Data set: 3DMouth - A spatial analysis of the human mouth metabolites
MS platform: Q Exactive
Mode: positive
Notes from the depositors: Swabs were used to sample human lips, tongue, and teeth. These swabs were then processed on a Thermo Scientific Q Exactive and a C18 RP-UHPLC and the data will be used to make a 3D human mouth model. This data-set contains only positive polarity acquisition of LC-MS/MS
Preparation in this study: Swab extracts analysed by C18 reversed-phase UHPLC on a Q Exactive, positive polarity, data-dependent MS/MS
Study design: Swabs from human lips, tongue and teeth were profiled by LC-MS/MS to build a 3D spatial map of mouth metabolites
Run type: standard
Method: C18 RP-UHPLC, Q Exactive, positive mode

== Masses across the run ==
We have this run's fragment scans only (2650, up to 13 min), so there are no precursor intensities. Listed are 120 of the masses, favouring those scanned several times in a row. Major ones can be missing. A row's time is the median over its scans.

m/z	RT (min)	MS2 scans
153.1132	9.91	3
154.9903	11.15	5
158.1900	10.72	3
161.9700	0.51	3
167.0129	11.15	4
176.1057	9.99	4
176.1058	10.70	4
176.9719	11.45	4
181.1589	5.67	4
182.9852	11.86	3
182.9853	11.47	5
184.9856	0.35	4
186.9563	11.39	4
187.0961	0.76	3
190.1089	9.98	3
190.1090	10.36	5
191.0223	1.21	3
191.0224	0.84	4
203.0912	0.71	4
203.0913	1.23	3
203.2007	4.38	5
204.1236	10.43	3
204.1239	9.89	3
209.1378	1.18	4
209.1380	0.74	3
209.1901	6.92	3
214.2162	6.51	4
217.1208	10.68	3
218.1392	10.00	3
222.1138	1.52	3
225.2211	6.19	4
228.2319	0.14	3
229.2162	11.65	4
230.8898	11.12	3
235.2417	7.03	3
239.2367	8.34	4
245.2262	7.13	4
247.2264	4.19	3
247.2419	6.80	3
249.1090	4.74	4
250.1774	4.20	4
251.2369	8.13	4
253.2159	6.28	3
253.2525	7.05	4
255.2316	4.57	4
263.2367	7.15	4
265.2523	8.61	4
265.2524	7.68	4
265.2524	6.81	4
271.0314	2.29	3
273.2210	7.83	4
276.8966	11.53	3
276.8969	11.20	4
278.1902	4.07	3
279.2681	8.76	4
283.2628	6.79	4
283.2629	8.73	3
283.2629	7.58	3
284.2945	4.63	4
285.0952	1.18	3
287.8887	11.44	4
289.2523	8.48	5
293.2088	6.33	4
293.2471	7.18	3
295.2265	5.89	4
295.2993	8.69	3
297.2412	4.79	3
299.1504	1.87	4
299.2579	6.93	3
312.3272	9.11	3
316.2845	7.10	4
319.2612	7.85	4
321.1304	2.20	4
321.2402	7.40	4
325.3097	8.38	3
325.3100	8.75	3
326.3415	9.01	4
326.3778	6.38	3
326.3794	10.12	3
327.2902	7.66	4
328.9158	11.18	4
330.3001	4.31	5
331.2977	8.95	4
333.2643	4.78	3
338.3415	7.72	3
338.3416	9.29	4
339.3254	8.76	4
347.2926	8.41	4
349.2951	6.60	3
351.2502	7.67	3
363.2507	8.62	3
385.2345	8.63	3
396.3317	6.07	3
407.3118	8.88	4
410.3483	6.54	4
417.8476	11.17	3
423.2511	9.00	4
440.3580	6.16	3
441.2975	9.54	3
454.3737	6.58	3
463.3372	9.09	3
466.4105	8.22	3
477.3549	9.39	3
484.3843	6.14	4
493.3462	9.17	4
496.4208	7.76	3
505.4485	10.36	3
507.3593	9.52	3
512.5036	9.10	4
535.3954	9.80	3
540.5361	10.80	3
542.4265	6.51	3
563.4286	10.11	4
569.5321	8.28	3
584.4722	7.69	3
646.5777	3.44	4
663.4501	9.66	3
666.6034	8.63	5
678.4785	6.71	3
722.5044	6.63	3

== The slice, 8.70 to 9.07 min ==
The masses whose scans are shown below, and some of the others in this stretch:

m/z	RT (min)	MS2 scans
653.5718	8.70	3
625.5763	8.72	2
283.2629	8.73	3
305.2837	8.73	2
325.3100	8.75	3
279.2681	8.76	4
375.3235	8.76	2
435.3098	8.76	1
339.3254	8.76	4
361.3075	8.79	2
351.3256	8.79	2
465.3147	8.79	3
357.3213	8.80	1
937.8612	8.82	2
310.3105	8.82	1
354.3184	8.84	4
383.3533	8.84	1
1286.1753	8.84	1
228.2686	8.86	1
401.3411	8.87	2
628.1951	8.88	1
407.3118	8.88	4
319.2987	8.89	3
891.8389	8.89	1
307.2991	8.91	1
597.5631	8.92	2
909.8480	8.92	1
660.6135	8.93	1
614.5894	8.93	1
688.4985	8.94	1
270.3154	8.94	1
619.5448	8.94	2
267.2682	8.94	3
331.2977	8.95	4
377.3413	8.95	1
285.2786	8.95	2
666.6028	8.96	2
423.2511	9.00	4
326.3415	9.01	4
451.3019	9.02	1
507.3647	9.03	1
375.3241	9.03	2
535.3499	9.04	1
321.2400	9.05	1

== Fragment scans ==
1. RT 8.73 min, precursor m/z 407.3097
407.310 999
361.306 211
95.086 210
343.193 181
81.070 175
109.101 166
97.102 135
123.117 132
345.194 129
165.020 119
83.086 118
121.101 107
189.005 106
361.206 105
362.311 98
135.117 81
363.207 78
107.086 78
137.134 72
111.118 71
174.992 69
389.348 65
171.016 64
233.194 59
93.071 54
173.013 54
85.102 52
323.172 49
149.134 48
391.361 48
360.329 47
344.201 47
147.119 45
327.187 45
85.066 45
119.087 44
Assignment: By mass alone: 109.101 C8H13+, 97.102 C7H13+, 95.086 C7H11+, 83.086 C6H11+, 81.070 C6H9+. No confident formula. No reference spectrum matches.

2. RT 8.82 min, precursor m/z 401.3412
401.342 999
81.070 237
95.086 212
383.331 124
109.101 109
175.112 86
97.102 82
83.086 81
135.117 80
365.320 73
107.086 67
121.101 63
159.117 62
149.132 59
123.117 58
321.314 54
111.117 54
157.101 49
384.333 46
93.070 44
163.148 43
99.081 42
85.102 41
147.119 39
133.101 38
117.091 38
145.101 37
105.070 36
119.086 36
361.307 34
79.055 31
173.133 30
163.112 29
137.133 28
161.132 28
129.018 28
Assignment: Mass differences fit H2O to 383.331, 2 H2O to 365.320. Fragment formulas: 383.331 C27H43O+, 95.086 C7H11+, 81.070 C6H9+. Likely 7-Oxocholesterol, CC(C)CCCC(C)C1CCC2C3C(=O)C=C4CC(O)CCC4(C)C3CCC12C or a close isomer (C27H44O2, [M+H]+). Estimated probability 0.74. Likely class: Steroids and steroid derivatives.
Candidates for C27H44O2 [M+H]+, with the chance of each: 7-Oxocholesterol, CC(C)CCCC(C)C1CCC2C3C(=O)C=C4CC(O)CCC4(C)C3CCC12C (0.44); CC(C)CCCC(C)C1CCC2C3C(=O)C4OC45CCCCC5(C)C3CCC12C (0.06); 7-Dehydrocholesterol 5,6-oxide, CC(C)CCCC(C)C1CCC2C3=CC4OC45CC(O)CCC5(C)C3CCC21C (0.04); not listed (0.46)

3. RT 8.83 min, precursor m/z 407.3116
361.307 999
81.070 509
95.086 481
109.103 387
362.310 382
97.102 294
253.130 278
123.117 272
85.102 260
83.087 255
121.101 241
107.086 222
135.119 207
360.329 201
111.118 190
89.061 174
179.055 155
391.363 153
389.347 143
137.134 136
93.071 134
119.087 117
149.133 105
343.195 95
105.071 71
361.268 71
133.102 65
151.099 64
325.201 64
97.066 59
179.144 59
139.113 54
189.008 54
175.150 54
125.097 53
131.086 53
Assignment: Mass differences fit CH2O2 to 361.307. By mass alone: 121.101 C9H13+, 97.102 C7H13+, 95.086 C7H11+, 85.102 C6H13+, 81.070 C6H9+. Formula candidates: C20H43N2O6+ 0.48. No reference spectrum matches.

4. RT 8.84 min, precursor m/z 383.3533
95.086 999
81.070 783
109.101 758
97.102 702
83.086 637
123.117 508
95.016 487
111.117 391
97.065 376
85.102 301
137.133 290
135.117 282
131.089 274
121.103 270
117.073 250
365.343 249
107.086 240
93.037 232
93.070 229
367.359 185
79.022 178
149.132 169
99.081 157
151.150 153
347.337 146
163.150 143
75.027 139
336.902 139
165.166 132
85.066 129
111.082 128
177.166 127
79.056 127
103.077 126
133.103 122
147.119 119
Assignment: Assigned ions: 111.117 C8H15+, 109.101 C8H13+, 97.102 C7H13+, 95.086 C7H11+, 83.086 C6H11+, 81.070 C6H9+. Best formula C24H46O3 as [M+H]+; not identified further.

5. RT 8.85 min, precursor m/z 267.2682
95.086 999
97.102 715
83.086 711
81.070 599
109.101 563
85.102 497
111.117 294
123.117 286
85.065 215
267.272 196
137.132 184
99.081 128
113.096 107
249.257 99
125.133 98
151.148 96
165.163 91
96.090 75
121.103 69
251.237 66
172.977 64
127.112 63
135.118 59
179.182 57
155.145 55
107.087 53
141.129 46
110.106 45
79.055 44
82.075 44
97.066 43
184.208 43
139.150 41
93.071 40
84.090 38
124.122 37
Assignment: Assigned ions: 97.102 C7H13+, 95.086 C7H11+, 83.086 C6H11+, 81.070 C6H9+. The ion is C18H35O+. Estimated probability 1.00.

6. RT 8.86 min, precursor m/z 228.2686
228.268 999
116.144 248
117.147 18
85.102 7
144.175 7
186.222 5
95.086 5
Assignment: The ion is C15H34N+. Estimated probability 0.98. Likely class: Organonitrogen compounds.

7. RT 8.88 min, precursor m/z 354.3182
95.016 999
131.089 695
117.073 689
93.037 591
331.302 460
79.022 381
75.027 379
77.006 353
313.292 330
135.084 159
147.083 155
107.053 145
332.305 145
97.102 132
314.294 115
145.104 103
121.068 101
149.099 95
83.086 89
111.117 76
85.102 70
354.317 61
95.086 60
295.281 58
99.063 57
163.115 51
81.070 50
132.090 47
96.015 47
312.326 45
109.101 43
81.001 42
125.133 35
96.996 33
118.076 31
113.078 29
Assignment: By mass alone: 111.117 C8H15+, 97.102 C7H13+, 95.086 C7H11+, 85.102 C6H13+, 83.086 C6H11+. No confident formula. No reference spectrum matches.

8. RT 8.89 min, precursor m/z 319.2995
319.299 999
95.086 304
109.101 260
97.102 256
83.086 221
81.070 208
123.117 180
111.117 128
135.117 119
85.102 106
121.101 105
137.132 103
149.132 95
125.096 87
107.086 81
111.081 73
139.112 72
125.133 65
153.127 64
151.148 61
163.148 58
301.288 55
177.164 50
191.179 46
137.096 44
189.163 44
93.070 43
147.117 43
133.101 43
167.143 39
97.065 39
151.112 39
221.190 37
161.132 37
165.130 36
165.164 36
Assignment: Fragments: 109.101 C8H13+, 95.086 C7H11+. Likely formula C22H40O2 ([M+H-H2O]+, ion C22H39O+). Estimated probability 0.78. Likely class: Fatty Acyls.

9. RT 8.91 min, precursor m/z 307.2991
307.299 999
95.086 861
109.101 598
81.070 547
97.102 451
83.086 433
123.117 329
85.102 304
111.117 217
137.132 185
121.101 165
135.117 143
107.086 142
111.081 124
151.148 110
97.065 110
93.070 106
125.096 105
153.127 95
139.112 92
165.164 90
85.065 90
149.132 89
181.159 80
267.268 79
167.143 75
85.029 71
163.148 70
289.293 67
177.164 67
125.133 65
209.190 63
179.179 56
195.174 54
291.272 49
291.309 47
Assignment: The ion is C21H39O+. Estimated probability 0.99.

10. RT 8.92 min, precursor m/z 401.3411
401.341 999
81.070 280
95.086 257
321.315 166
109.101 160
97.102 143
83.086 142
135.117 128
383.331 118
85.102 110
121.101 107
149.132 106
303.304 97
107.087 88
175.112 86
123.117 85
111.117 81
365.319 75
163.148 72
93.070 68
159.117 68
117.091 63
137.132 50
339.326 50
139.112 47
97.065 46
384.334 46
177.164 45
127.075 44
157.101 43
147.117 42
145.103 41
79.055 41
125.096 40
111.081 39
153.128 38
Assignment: Peaks explained: 321.315 C22H41O+, 109.101 C8H13+, 97.102 C7H13+, 95.086 C7H11+, 83.086 C6H11+, 81.070 C6H9+. The ion is C27H45O2+. Estimated probability 1.00.

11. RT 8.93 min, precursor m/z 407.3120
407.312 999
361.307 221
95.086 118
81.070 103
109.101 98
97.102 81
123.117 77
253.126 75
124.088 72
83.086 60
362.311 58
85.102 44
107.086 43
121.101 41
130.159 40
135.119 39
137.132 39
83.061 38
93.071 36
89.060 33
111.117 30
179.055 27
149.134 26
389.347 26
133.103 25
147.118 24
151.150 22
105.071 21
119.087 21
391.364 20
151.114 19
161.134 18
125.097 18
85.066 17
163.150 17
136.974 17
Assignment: Mass differences fit CH2O2 to 361.307. Best ion formula, uncertain: C23H44NaO4+. Another ion of the same compound would help confirm this. Estimated probability 0.67.

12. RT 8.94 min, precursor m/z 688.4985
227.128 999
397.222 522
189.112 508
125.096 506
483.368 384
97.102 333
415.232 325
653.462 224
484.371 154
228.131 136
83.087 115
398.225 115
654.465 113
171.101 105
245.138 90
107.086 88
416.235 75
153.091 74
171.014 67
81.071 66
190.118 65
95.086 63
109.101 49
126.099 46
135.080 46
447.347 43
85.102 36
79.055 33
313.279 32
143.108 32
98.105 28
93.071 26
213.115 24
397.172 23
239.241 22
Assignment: Mass differences fit H2O + NH3 to 653.462. Assigned product ions: 483.368 C28H51O6+, 415.232 C21H35O8+, 227.128 C12H19O4+, 189.112 C9H17O4+, 125.096 C8H13O+, 97.102 C7H13+. Best ion formula, uncertain: C37H70NO10+.

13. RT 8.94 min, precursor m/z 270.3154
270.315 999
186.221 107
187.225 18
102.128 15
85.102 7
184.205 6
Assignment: Fragments: 186.221 C12H28N+, 102.128 C6H16N+, 85.102 C6H13+. The ion is C18H40N+. Estimated probability 1.00. Likely class: Organonitrogen compounds.

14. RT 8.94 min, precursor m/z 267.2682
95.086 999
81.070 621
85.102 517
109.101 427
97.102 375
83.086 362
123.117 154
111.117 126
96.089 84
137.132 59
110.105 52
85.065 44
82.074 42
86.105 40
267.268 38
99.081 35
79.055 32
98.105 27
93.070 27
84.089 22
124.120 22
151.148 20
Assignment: Fragments: 95.086 C7H11+, 81.070 C6H9+. The ion is C18H35O+. Estimated probability 1.00.
Candidates for C18H36O2 [M+H-H2O]+, with the chance of each: stearic acid, CCCCCCCCCCCCCCCCCC(=O)O (0.10); not listed (0.90)

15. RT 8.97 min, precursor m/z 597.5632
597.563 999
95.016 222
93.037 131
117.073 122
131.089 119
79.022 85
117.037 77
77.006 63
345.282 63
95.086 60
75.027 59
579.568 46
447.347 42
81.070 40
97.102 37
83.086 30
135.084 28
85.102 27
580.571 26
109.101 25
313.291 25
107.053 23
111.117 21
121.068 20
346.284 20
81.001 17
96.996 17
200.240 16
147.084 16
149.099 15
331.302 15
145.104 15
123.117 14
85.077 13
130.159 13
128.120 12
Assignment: Formula candidates: C38H77O2S+ 0.86. Top candidate: [M+H]+ of C38H76O2S. Assuming C38H77O2S+: assigned product ions: 131.089 C7H15S+, 117.073 C6H13S+, 117.037 C5H9OS+, 95.016 C2H7O2S+, 93.037 C3H9OS+, 79.022 C2H7OS+. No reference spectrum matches.

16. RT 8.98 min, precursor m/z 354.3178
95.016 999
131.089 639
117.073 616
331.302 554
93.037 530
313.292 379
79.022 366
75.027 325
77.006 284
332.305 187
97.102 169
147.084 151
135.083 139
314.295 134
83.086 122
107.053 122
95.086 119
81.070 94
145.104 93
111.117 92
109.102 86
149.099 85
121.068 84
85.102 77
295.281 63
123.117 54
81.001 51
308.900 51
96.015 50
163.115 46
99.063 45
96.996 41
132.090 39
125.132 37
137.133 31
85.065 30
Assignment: By mass alone: 111.117 C8H15+, 97.102 C7H13+, 95.086 C7H11+, 83.086 C6H11+, 81.070 C6H9+. No confident formula. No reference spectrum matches.

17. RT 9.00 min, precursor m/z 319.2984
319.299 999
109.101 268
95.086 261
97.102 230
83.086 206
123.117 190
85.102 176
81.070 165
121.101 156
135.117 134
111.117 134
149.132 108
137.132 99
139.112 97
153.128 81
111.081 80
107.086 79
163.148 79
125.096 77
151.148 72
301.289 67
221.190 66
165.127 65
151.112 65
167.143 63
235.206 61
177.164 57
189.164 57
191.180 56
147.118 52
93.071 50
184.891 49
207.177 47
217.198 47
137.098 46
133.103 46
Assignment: Best ion formula, uncertain: C22H39O+. Another ion of the same compound would help confirm this. Estimated probability 0.74.

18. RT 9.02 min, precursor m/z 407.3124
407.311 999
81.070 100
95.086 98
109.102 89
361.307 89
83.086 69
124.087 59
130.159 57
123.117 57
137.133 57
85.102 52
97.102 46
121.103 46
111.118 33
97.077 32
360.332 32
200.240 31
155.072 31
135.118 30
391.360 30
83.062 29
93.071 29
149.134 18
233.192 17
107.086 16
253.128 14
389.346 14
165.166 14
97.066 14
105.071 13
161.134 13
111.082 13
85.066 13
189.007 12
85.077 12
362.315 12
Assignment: By mass alone: 124.087 C6H10N3+, 109.102 C8H13+, 95.086 C7H11+, 83.086 C6H11+, 81.070 C6H9+. Formula candidates: C21H39N6O2+ 0.15. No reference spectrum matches.

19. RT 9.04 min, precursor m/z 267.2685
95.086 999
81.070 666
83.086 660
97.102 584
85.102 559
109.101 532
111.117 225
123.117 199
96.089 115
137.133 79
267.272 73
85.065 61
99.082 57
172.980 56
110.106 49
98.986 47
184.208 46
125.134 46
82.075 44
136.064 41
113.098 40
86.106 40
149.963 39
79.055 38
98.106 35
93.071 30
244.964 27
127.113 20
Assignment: Assigned ions: 97.102 C7H13+, 95.086 C7H11+, 83.086 C6H11+, 81.070 C6H9+. The ion is C18H35O+. Estimated probability 1.00.

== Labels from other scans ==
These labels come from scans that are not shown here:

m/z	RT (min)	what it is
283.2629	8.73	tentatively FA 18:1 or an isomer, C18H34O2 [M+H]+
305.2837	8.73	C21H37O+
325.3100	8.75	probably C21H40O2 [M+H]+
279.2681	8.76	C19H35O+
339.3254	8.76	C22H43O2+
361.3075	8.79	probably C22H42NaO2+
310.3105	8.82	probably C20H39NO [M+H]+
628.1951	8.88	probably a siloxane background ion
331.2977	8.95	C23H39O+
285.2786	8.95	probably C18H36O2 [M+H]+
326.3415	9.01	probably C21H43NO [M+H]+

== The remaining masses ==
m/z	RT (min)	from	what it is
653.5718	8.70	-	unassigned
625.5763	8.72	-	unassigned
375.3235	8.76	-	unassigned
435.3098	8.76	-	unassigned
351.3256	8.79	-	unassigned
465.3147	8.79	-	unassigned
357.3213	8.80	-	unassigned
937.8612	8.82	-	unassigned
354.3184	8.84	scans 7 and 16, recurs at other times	unassigned (perhaps background, or a peak's tail)
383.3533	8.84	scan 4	probably C24H46O3 [M+H]+
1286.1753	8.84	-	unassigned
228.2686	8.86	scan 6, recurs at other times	C15H34N+ (perhaps background, or a peak's tail)
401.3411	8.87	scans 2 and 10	likely 7-Oxocholesterol or an isomer, C27H44O2 [M+H]+
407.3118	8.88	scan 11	tentatively C23H44NaO4+
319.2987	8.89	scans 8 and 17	probably C22H40O2 [M+H-H2O]+
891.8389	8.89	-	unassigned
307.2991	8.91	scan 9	C21H39O+
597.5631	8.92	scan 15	unassigned
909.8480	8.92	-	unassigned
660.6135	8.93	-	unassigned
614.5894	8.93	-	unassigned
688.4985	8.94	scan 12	tentatively C37H70NO10+
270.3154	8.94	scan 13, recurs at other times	C18H40N+ (perhaps background, or a peak's tail)
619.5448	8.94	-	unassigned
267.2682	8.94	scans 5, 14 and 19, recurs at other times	C18H35O+ (perhaps background, or a peak's tail)
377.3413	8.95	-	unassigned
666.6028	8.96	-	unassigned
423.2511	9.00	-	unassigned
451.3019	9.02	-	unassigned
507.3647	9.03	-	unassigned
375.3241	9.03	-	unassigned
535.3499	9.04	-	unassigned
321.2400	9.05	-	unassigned